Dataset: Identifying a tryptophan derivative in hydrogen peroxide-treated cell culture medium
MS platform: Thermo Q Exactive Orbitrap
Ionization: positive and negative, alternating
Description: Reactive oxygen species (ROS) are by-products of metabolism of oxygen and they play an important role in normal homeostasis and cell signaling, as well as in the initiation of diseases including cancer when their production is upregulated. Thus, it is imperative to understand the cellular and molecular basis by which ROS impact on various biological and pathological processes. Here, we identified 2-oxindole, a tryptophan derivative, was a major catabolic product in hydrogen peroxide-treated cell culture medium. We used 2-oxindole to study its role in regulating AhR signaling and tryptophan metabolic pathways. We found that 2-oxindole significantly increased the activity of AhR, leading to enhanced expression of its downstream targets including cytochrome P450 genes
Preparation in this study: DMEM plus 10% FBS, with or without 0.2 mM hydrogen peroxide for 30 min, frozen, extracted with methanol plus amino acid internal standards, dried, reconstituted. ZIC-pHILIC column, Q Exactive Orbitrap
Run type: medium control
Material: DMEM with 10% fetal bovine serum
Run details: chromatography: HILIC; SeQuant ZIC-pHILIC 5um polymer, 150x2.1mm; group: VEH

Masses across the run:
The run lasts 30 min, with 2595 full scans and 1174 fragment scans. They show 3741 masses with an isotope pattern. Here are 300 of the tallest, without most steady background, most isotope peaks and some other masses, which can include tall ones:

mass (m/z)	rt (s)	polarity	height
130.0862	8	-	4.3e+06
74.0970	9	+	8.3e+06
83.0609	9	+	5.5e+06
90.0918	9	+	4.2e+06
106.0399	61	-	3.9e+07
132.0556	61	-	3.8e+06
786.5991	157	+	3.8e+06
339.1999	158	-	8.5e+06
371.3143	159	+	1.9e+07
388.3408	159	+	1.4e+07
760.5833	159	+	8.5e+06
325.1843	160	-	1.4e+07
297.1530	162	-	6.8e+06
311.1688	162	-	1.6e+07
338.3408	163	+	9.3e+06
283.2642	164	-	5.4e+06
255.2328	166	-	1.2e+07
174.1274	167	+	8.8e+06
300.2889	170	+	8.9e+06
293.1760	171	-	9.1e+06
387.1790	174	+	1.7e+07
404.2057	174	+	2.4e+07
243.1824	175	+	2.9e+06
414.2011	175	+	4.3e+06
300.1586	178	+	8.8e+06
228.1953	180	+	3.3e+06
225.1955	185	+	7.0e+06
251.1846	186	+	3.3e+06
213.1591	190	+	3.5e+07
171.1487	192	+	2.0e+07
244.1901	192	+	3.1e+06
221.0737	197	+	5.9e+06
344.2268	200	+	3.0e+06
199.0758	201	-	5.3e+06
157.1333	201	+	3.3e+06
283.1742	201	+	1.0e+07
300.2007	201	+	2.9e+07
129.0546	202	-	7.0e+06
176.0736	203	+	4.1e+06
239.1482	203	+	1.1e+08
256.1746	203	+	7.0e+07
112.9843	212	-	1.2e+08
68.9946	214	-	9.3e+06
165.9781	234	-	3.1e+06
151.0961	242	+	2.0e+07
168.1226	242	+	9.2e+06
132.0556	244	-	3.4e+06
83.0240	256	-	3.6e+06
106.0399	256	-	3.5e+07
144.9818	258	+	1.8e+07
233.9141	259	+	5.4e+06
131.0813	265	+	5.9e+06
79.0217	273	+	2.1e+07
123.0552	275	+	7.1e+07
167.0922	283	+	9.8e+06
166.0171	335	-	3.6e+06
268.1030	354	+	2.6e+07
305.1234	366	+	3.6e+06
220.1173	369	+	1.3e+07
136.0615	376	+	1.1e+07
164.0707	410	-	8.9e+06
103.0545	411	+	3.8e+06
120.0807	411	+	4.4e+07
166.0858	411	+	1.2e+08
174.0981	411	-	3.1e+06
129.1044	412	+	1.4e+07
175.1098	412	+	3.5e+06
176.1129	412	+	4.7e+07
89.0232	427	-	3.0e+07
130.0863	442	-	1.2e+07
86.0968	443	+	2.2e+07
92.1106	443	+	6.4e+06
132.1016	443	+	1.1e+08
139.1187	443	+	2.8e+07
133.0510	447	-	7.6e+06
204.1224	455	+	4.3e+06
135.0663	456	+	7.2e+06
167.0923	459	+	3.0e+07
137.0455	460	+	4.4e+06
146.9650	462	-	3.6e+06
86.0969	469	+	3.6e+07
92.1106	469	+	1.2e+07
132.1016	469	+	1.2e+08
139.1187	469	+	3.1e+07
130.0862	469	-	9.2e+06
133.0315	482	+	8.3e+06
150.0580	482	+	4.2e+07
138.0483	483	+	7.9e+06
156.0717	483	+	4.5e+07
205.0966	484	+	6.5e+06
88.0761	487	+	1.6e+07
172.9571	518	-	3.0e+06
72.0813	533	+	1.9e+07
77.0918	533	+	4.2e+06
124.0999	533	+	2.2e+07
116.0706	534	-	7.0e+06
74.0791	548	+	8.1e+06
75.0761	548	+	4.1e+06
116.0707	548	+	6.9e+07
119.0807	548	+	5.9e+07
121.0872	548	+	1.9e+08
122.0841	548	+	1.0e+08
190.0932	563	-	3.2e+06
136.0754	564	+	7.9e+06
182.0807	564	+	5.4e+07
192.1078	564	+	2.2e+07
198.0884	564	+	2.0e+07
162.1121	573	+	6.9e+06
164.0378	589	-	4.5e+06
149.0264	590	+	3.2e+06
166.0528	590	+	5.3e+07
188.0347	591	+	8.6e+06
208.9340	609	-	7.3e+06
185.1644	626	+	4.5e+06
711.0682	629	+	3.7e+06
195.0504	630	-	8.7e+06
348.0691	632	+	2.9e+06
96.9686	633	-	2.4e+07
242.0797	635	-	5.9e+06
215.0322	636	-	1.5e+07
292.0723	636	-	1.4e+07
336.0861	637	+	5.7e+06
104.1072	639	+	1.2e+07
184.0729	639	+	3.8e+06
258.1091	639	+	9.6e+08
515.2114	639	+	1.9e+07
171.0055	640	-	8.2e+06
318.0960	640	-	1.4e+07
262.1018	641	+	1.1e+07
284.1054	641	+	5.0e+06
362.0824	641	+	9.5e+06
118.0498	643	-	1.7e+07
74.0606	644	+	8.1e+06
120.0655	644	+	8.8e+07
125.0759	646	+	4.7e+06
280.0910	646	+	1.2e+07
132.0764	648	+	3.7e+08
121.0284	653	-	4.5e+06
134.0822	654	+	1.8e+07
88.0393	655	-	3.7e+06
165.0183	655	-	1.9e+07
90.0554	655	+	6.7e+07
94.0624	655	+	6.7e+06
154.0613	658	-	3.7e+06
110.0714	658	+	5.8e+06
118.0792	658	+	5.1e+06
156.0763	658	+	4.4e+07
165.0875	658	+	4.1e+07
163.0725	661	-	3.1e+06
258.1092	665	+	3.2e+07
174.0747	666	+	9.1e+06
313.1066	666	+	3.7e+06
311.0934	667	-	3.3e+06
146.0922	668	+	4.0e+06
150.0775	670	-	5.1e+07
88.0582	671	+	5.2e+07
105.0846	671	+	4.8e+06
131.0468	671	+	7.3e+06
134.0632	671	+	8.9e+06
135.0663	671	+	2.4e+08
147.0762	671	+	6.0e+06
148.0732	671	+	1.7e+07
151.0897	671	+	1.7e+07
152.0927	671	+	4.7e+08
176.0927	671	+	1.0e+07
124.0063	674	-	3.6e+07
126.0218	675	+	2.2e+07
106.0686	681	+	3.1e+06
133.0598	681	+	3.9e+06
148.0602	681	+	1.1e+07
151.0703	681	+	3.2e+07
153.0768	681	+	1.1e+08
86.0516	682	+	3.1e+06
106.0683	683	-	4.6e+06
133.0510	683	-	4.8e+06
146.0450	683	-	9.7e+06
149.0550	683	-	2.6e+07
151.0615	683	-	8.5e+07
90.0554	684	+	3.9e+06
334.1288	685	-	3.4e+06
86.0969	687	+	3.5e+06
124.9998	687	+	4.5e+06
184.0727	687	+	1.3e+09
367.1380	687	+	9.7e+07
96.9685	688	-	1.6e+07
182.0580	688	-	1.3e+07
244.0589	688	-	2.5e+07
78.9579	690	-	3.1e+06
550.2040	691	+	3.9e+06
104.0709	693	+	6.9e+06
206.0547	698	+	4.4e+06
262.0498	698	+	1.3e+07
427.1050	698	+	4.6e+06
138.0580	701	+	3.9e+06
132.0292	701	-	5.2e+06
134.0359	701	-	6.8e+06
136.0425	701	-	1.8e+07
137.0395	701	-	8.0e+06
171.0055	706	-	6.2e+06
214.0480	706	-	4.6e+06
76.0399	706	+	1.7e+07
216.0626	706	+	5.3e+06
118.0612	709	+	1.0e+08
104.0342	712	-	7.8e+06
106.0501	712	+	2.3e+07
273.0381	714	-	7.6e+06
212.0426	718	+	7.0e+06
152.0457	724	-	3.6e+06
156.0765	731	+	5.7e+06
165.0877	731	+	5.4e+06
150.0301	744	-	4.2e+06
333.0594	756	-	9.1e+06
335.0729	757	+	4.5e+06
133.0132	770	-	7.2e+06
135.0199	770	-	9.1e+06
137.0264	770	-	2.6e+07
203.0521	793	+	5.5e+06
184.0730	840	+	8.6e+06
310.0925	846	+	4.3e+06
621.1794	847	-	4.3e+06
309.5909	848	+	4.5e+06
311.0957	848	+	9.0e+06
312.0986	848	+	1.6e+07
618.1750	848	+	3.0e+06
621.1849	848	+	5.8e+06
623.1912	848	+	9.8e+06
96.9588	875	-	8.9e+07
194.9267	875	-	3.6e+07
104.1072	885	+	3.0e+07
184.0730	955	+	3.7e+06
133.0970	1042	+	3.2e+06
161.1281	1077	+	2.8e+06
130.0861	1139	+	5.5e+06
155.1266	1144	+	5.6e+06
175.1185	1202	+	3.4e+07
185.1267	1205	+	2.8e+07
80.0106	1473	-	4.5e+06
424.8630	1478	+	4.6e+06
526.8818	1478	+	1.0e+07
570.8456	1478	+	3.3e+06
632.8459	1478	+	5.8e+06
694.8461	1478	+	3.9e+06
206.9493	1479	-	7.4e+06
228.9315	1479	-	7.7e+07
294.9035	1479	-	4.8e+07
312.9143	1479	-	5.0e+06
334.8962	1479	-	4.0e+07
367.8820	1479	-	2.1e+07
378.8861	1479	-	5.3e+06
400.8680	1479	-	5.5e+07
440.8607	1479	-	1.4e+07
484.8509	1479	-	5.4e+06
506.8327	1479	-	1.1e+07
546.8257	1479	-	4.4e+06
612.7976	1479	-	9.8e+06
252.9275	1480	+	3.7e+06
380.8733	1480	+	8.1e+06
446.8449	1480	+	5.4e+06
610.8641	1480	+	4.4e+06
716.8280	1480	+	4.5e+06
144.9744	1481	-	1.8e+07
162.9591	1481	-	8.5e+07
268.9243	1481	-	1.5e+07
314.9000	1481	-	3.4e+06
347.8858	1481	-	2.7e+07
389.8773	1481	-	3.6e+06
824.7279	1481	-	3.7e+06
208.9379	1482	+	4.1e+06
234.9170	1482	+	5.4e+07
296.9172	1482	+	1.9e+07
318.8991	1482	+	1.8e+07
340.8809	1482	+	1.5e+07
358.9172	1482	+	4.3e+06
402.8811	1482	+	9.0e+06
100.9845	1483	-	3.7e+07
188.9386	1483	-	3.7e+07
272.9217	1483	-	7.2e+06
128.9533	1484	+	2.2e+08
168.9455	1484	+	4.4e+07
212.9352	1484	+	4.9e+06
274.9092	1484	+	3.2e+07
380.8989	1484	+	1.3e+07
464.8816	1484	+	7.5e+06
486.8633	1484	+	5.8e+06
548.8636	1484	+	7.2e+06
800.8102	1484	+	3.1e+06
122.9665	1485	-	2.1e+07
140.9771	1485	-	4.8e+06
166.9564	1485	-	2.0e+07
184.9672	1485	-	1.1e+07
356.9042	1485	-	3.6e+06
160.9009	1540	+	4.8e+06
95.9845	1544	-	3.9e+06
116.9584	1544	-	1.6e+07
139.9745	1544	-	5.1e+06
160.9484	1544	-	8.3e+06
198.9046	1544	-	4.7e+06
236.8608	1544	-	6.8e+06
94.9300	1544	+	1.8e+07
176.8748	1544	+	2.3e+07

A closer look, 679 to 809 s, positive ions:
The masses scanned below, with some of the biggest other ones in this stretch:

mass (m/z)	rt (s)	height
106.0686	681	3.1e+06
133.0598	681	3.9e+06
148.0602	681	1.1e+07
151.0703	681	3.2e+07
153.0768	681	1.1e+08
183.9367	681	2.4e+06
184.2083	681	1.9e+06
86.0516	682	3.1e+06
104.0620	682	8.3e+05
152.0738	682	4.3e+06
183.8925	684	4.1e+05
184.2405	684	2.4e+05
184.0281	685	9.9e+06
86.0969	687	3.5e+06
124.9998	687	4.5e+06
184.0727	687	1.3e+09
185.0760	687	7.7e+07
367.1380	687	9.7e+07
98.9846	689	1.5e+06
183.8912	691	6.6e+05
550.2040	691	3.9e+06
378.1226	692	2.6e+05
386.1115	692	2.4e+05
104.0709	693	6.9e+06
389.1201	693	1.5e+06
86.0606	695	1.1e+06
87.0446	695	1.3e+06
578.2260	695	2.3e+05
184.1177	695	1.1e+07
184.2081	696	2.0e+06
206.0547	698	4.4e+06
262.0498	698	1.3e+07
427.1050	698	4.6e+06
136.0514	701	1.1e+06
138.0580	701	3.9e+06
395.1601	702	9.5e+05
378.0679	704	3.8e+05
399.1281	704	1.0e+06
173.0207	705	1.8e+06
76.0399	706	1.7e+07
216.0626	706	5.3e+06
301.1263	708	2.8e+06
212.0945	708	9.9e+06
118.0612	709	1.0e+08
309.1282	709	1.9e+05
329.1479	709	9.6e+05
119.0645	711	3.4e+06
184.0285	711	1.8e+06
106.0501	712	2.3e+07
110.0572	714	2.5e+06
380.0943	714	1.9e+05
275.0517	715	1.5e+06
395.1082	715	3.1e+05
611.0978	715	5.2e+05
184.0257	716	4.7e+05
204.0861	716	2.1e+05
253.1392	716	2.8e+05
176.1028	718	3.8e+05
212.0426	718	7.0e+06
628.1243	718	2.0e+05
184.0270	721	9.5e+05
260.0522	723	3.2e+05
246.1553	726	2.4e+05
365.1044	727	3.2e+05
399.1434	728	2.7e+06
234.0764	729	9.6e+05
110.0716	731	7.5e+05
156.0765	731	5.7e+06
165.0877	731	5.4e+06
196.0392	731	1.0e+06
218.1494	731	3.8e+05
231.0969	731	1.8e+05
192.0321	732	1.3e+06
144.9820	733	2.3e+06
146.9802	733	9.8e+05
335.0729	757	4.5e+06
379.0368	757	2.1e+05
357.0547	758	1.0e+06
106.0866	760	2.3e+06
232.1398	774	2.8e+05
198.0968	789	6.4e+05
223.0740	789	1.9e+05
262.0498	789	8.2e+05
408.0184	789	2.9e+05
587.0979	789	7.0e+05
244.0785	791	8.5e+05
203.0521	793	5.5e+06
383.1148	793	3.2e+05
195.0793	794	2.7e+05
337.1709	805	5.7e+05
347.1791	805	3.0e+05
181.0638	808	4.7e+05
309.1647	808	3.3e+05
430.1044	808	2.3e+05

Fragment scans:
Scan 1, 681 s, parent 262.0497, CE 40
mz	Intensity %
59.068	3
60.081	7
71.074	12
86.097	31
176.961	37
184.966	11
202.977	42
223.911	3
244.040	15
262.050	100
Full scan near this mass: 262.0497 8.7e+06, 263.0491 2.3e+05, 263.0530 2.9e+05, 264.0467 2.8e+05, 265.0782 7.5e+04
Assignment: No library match. No formula scored well. Losses from the precursor: H2O to 244.040, C3H9N to 202.977.

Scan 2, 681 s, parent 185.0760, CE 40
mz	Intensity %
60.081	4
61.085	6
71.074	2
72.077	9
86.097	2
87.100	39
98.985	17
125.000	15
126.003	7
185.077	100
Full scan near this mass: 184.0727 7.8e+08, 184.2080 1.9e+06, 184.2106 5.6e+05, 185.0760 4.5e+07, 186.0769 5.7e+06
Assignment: Ion formula C5H15NO4P+; adduct and structure open. The selected precursor is its M+1 isotope peak.

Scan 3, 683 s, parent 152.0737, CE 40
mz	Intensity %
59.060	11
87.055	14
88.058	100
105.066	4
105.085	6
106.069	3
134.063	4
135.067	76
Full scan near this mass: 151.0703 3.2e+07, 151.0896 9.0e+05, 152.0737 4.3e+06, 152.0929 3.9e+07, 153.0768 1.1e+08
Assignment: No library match. No formula scored well. Losses from the precursor: CH2O2 + H2O to 88.058. The spectrum may be mixed.

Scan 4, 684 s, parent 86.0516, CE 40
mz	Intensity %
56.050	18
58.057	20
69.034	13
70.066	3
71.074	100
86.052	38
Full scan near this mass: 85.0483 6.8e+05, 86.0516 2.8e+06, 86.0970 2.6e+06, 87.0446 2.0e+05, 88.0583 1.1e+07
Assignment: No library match. No formula scored well. The spectrum may be mixed.

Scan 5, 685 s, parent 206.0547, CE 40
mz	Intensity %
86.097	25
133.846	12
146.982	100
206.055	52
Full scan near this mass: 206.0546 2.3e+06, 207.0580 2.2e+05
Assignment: [M+Na]+ of C5H14NO4P; best candidate, uncertain: Phosphocholine, C[N+](C)(C)CCOP(=O)([O-])O.
Ranked candidates for C5H14NO4P [M+Na]+: Phosphocholine, C[N+](C)(C)CCOP(=O)([O-])O, p=58%; other, p=42%
Fragment ions: 86.097 = C5H12N+; 146.982 = C2H5NaO4P+; 206.055 = precursor

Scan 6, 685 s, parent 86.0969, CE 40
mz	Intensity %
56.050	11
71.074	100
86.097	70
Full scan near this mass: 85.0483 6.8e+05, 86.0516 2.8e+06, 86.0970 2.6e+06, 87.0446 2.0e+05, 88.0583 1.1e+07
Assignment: Tentative composition C5H12N+. The spectrum may be mixed.
Ranked candidates: n,n,n-trimethylethenaminium, C=C[N+](C)(C)C as [M]+, p=17%; diethyl(methanidylidene)azanium, [CH-]=[N+](CC)CC as [M+H]+, p=7%; N-ethenyl-N-methylethanamine, C=CN(C)CC as [M+H]+, p=3%; other, p=73%
Fragment ions: 56.050 = C3H6N+; 86.097 = precursor

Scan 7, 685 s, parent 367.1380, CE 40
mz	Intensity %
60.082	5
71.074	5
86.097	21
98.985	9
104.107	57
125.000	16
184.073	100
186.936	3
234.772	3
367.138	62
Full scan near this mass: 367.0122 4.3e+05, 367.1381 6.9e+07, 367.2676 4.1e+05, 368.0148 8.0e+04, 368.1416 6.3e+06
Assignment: The ion at 184.073 would be the monomer if this is a proton-bound dimer. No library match. No formula scored well.

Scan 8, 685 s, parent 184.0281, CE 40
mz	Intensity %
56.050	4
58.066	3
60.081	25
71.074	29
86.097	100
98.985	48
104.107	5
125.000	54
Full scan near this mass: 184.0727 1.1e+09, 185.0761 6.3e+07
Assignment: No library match. No formula scored well. The spectrum may be mixed.

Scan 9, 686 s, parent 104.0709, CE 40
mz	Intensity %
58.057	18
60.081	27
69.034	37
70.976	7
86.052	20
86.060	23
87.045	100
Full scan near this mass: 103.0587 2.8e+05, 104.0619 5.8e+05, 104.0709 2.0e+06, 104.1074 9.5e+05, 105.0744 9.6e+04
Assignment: [M+H]+ of C4H9NO2, probably gamma-Aminobutyric acid, NCCCC(=O)O.
Ranked candidates for C4H9NO2 [M+H]+: gamma-Aminobutyric acid, NCCCC(=O)O, p=72%; other, p=28%
Fragment ions: 60.081 = C3H10N+; 69.034 = C4H5O+; 86.060 = C4H8NO+; 87.045 = C4H7O2+

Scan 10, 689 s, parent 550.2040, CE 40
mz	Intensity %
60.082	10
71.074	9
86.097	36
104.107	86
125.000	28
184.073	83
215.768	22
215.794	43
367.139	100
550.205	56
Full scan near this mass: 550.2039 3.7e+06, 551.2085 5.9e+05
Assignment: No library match. Ranked ion formulas (unconfirmed): C23H37NO12P+, score 0.65; C28H33NNaO9+, score 0.24. If C23H37NO12P+: fragment formulas: 184.073 C5H15NO4P+, 125.000 C2H6O4P+, 104.107 C5H14NO+, 86.097 C5H12N+, 60.082 C3H10N+.

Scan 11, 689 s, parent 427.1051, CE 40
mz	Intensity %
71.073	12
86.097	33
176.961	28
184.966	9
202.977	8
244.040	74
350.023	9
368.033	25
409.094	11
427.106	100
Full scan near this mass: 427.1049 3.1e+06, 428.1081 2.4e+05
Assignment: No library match. No formula scored well. Losses from the precursor: C3H9N to 368.033.

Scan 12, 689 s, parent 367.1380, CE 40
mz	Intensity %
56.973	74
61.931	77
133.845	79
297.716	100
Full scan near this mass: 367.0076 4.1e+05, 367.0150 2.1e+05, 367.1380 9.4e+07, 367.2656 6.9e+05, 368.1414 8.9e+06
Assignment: Tentative composition C10H29N2O8P2+. This ion alone may not settle the call. Much of the strong signal is not assigned to this ion.

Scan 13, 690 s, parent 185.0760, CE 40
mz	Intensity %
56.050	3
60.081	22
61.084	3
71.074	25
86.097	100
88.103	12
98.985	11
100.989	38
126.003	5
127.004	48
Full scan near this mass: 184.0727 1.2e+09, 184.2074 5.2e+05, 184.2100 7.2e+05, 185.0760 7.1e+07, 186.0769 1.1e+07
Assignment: [M]+ of C5H15NO4P, probably Phosphocholine, C[N+](C)(C)CCOP(=O)([O-])O. The selected precursor is its M+1 isotope peak.

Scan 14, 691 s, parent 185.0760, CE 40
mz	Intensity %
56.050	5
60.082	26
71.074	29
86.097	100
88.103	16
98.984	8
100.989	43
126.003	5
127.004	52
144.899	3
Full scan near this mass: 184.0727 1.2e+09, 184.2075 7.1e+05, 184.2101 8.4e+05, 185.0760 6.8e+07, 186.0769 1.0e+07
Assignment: [M]+ of C5H15NO4P, probably Phosphocholine, C[N+](C)(C)CCOP(=O)([O-])O. The selected precursor is its M+1 isotope peak.

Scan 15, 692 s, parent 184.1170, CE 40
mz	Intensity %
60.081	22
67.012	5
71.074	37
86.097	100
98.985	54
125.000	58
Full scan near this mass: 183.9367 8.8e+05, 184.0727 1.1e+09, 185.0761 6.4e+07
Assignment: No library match. No formula scored well. The spectrum may be mixed.

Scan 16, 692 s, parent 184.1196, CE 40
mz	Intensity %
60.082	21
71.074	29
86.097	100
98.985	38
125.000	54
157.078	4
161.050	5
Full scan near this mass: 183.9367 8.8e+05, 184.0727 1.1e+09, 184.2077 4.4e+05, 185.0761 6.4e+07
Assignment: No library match. No formula scored well. The spectrum may be mixed.

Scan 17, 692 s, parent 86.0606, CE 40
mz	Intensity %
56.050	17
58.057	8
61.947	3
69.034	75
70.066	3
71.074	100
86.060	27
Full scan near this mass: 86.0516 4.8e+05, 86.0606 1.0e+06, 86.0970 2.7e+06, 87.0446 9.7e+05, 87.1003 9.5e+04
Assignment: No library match. No formula scored well. Losses from the precursor: NH3 to 69.034. The spectrum may be mixed.

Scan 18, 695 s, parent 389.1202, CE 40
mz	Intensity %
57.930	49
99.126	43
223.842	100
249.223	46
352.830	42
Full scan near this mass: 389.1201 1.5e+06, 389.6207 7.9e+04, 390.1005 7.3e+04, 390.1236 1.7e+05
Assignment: Tentative composition C10H28N2NaO8P2+. This ion alone may not settle the call. Much of the strong signal is not assigned to this ion.

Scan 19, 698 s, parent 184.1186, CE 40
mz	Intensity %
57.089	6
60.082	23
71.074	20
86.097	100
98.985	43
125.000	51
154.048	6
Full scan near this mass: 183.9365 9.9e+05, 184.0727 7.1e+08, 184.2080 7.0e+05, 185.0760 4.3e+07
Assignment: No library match. No formula scored well. The spectrum may be mixed.

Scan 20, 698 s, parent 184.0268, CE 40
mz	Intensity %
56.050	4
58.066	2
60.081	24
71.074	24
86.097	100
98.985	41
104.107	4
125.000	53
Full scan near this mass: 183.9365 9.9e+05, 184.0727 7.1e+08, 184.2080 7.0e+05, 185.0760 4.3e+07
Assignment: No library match. No formula scored well. The spectrum may be mixed.

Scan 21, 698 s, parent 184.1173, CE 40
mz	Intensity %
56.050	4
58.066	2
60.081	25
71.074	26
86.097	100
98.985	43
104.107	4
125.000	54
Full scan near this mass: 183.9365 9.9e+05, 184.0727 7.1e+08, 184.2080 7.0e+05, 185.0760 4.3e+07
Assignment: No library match. No formula scored well. The spectrum may be mixed.

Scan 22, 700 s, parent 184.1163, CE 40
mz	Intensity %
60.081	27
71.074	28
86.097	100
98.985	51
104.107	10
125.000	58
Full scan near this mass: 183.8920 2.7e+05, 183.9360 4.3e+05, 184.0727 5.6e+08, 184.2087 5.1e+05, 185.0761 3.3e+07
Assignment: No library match. No formula scored well. The spectrum may be mixed.

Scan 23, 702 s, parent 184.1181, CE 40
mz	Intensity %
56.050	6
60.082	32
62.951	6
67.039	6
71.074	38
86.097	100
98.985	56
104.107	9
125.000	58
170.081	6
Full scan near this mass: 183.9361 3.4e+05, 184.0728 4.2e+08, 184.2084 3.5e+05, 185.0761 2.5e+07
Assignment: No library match. No formula scored well. The spectrum may be mixed.

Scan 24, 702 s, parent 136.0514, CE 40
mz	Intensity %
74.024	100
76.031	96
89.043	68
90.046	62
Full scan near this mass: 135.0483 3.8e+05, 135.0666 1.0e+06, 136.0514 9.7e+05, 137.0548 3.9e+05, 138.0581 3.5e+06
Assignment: Ion formula C4H8NO4+; adduct and structure open. The selected precursor is its M+2 isotope peak.

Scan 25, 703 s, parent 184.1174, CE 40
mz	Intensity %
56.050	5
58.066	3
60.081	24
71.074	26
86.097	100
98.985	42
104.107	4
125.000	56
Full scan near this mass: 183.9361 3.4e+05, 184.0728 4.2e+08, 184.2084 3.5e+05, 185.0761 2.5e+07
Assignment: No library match. No formula scored well. The spectrum may be mixed.

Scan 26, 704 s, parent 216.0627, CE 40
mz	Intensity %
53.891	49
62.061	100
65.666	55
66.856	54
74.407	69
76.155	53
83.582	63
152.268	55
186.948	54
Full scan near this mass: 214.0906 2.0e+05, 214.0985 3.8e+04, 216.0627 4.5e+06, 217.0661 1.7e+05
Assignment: Ion formula C5H15NO6P+; adduct and structure open. This scan alone may not settle the call. Much of the strong signal is not assigned to this ion.

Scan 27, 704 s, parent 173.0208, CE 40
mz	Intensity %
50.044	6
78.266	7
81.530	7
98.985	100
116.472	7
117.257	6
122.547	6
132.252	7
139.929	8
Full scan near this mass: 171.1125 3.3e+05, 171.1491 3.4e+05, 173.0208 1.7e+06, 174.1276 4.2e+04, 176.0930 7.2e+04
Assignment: Ion C3H10O6P+, likely [M+H]+ of C3H9O6P; structure open.
Fragment ions: 98.985 = H4O4P+

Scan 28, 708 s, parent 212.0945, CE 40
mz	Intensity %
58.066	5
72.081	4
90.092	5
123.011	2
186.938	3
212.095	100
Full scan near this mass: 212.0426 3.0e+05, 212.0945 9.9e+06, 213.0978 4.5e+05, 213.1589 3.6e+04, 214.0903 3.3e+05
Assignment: Tentative composition C7H18NO4S+. Class: Organic sulfonic acids and derivatives.
Ranked candidates for C7H17NO4S [M+H]+: C[N+](C)(CCO)CCCS(=O)(=O)[O-], p=28%; CCN(CCO)CCCS(=O)(=O)O (in silico), p=3%; other, p=69%
Fragment ions: 58.066 = C3H8N+; 72.081 = C4H10N+; 90.092 = C4H12NO+; 123.011 = C3H7O3S+; 212.095 = precursor

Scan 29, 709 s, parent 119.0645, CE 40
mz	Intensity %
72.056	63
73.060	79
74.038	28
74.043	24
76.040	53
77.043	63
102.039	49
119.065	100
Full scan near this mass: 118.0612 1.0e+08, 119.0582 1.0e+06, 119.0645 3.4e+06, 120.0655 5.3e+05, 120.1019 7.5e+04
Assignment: Ion formula C3H8N3O2+; adduct and structure open. The selected precursor is its M+1 isotope peak.

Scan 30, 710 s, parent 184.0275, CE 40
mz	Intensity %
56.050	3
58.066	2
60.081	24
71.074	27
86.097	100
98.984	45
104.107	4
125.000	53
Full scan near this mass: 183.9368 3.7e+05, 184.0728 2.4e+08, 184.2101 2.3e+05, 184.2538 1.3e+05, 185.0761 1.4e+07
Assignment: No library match. No formula scored well. The spectrum may be mixed.

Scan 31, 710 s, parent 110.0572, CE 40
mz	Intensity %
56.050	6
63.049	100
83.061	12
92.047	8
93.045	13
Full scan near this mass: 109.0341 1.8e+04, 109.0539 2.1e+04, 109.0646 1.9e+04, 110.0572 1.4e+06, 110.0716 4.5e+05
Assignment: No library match. No formula scored well.

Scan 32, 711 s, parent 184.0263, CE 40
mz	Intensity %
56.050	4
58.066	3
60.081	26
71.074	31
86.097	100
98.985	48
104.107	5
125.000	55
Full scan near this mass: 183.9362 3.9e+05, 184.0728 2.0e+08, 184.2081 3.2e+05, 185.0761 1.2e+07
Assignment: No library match. No formula scored well. The spectrum may be mixed.

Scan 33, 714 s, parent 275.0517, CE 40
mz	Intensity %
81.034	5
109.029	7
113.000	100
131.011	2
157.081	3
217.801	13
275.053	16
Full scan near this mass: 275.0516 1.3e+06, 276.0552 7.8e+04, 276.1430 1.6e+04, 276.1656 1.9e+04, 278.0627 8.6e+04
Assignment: [M+H]+ of C7H15O9P; best candidate, uncertain: COP(=O)(O)OC1C(O)C(O)C(O)C(O)C1O.
Ranked candidates for C7H15O9P [M+H]+: COP(=O)(O)OC1C(O)C(O)C(O)C(O)C1O, p=64%; other, p=36%
Fragment ions: 81.034 = C5H5O+; 109.029 = C6H5O2+; 113.000 = CH6O4P+; 275.053 = precursor

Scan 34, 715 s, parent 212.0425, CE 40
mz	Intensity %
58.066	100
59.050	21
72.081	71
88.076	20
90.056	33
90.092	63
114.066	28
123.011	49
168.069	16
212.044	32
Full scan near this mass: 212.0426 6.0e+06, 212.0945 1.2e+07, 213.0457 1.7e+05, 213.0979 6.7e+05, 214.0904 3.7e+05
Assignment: [M+H]+ of C4H10N3O5P, probably Phosphocreatine, CN(CC(=O)O)C(=N)NP(=O)(O)O. The spectrum may be mixed.
Ranked candidates for C4H10N3O5P [M+H]+: Phosphocreatine, CN(CC(=O)O)C(=N)NP(=O)(O)O, p=85%; other, p=15%
Fragment ions: 58.066 = C3H8N+; 59.050 = C3H7O+; 72.081 = C4H10N+; 88.076 = C4H10NO+; 90.056 = C3H8NO2+; 114.066 = C4H8N3O+; 212.044 = precursor

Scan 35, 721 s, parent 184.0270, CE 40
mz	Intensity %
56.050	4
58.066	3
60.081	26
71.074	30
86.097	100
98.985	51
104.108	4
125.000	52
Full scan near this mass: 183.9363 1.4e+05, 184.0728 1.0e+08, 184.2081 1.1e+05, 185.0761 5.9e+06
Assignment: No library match. No formula scored well. The spectrum may be mixed.

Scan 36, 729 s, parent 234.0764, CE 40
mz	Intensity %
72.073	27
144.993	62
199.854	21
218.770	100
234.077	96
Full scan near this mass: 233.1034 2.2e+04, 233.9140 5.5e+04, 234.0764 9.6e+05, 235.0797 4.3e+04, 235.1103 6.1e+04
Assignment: Tentative composition C7H17NNaO4S+. This scan alone may not settle the call.

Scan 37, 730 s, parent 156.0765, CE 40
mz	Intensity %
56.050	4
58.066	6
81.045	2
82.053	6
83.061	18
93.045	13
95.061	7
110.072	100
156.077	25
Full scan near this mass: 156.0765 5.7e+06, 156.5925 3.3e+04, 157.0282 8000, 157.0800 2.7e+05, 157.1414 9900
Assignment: histidine, C6H9N3O2, [M+H]+, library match (level 2). SMILES NC(Cc1cnc[nH]1)C(=O)O.
Fragment ions: 56.050 = C3H6N+; 81.045 = C4H5N2+ (*Cc1cnc[nH]1); 83.061 = C4H7N2+ (*Cc1cnc[nH]1); 93.045 = C5H5N2+; 95.061 = C5H7N2+; 110.072 = C5H8N3+ histidine immonium; 156.077 = precursor

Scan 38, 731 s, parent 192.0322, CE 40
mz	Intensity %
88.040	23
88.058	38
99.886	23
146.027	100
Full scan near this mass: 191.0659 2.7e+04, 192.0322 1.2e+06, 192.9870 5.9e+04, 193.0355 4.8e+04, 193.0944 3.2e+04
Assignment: Ion formula C6H10NO4S+; adduct and structure open.
Ranked candidates for C6H9NO4S [M+H]+: 2-methyl-1,3-thiazolidine-2,4-dicarboxylic acid, CC1(C(=O)O)NC(C(=O)O)CS1, p=22%; thiomorpholine-3,5-dicarboxylic acid, O=C(O)C1CSCC(C(=O)O)N1, p=6%; other, p=72%
Fragment ions: 88.040 = C3H6NO2+; 146.027 = C5H8NO2S+

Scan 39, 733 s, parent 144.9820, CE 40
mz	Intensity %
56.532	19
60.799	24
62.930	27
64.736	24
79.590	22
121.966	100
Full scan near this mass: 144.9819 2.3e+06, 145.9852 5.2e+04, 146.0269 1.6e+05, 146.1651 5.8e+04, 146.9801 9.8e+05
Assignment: Reads as inorganic or metal-containing ion.

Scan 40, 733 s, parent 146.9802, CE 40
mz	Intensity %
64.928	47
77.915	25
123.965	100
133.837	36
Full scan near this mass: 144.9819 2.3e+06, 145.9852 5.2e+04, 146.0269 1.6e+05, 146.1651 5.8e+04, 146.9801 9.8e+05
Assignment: Reads as inorganic or metal-containing ion.

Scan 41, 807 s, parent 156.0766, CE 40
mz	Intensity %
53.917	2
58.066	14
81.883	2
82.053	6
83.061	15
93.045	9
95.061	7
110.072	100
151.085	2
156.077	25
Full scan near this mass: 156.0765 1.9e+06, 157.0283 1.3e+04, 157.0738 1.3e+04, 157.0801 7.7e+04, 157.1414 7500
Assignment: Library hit: histidine; C6H9N3O2; [M+H]+; NC(Cc1cnc[nH]1)C(=O)O.
Fragment ions: 83.061 = C4H7N2+ (*Cc1cnc[nH]1); 93.045 = C5H5N2+; 95.061 = C5H7N2+; 110.072 = C5H8N3+ histidine immonium; 156.077 = precursor

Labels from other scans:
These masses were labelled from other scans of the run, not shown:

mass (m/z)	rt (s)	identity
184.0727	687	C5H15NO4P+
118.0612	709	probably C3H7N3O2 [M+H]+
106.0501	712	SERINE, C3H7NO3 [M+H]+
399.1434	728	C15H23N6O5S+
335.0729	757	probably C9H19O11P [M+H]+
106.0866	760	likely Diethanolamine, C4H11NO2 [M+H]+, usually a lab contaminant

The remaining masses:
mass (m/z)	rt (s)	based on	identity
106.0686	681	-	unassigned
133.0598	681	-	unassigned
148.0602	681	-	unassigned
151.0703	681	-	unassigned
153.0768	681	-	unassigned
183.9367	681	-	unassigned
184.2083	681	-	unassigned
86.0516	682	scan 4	unassigned
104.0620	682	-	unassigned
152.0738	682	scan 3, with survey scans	probably an isotope peak of 151.0703
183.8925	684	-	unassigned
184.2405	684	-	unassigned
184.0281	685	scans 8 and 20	unassigned
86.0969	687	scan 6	tentatively C5H12N+ (the spectrum may be mixed)
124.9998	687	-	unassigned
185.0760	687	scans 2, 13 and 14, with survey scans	probably an isotope peak of 184.0727
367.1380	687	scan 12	tentatively C10H29N2O8P2+ (the spectrum may be mixed)
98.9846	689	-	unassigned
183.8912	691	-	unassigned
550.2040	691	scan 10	unassigned
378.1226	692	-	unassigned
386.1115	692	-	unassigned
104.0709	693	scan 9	likely gamma-Aminobutyric acid, C4H9NO2 [M+H]+
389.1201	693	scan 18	tentatively C10H28N2NaO8P2+ (the spectrum may be mixed)
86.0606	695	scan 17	unassigned
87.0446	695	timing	probably [M+H-NH3]+ of the molecule that gives 104.0709 (likely gamma-Aminobutyric acid)
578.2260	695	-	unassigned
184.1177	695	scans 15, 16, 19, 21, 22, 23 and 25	unassigned
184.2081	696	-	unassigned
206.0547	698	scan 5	tentatively Phosphocholine, C5H14NO4P [M+Na]+
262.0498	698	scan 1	unassigned
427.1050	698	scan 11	unassigned
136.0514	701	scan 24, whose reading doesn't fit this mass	unassigned
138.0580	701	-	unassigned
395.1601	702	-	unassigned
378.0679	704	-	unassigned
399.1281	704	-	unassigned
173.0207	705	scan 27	probably C3H9O6P [M+H]+
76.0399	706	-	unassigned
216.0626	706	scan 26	probably C5H15NO6P+ (the spectrum may be mixed)
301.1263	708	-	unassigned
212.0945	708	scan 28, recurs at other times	tentatively C7H18NO4S+ (perhaps background, or a peak's tail)
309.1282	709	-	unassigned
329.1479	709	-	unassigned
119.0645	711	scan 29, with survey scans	probably an isotope peak of 118.0612
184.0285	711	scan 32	unassigned
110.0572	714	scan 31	unassigned
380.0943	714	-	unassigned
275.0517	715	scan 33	tentatively COP(=O)(O)OC1C(O)C(O)C(O)C(O)C1O, C7H15O9P [M+H]+
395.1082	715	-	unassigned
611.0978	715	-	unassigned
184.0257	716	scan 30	unassigned
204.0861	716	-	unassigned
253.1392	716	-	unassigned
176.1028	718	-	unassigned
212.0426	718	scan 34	likely Phosphocreatine, C4H10N3O5P [M+H]+ (the spectrum may be mixed)
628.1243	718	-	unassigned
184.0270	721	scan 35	unassigned
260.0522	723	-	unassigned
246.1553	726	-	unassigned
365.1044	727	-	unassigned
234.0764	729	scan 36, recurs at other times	tentatively C7H17NNaO4S+ (perhaps background, or a peak's tail)
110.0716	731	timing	probably an in-source fragment of the molecule that gives 156.0765 (putatively histidine)
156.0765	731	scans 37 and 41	putatively histidine, C6H9N3O2 [M+H]+
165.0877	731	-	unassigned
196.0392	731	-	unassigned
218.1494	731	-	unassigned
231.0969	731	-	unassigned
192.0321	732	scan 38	C6H10NO4S+
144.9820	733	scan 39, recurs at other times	probably an inorganic or metal-containing ion (perhaps background, or a peak's tail)
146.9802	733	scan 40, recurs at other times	probably an inorganic or metal-containing ion (perhaps background, or a peak's tail)
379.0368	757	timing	probably [M+2Na-H]+ of the molecule that gives 335.0729 (C9H19O11P)
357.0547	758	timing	probably [M+Na]+ of the molecule that gives 335.0729 (C9H19O11P)
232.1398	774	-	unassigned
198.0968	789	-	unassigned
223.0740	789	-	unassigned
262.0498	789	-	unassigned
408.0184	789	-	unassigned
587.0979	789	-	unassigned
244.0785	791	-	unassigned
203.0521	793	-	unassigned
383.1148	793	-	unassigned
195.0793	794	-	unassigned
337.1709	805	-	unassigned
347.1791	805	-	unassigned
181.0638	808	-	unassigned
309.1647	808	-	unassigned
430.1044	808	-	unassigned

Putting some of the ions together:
- At 693 s, 2 masses probably come from one molecule, likely gamma-Aminobutyric acid (C4H9NO2): 104.0709 [M+H]+ and 87.0446 [M+H-NH3]+.
- At 731 s, 2 masses probably come from one molecule, putatively histidine (C6H9N3O2): 156.0765 [M+H]+ and 110.0716 fragment.
- At 757 s, 3 masses probably come from one molecule, C9H19O11P: 335.0729 [M+H]+, 357.0547 [M+Na]+ and 379.0368 [M+2Na-H]+.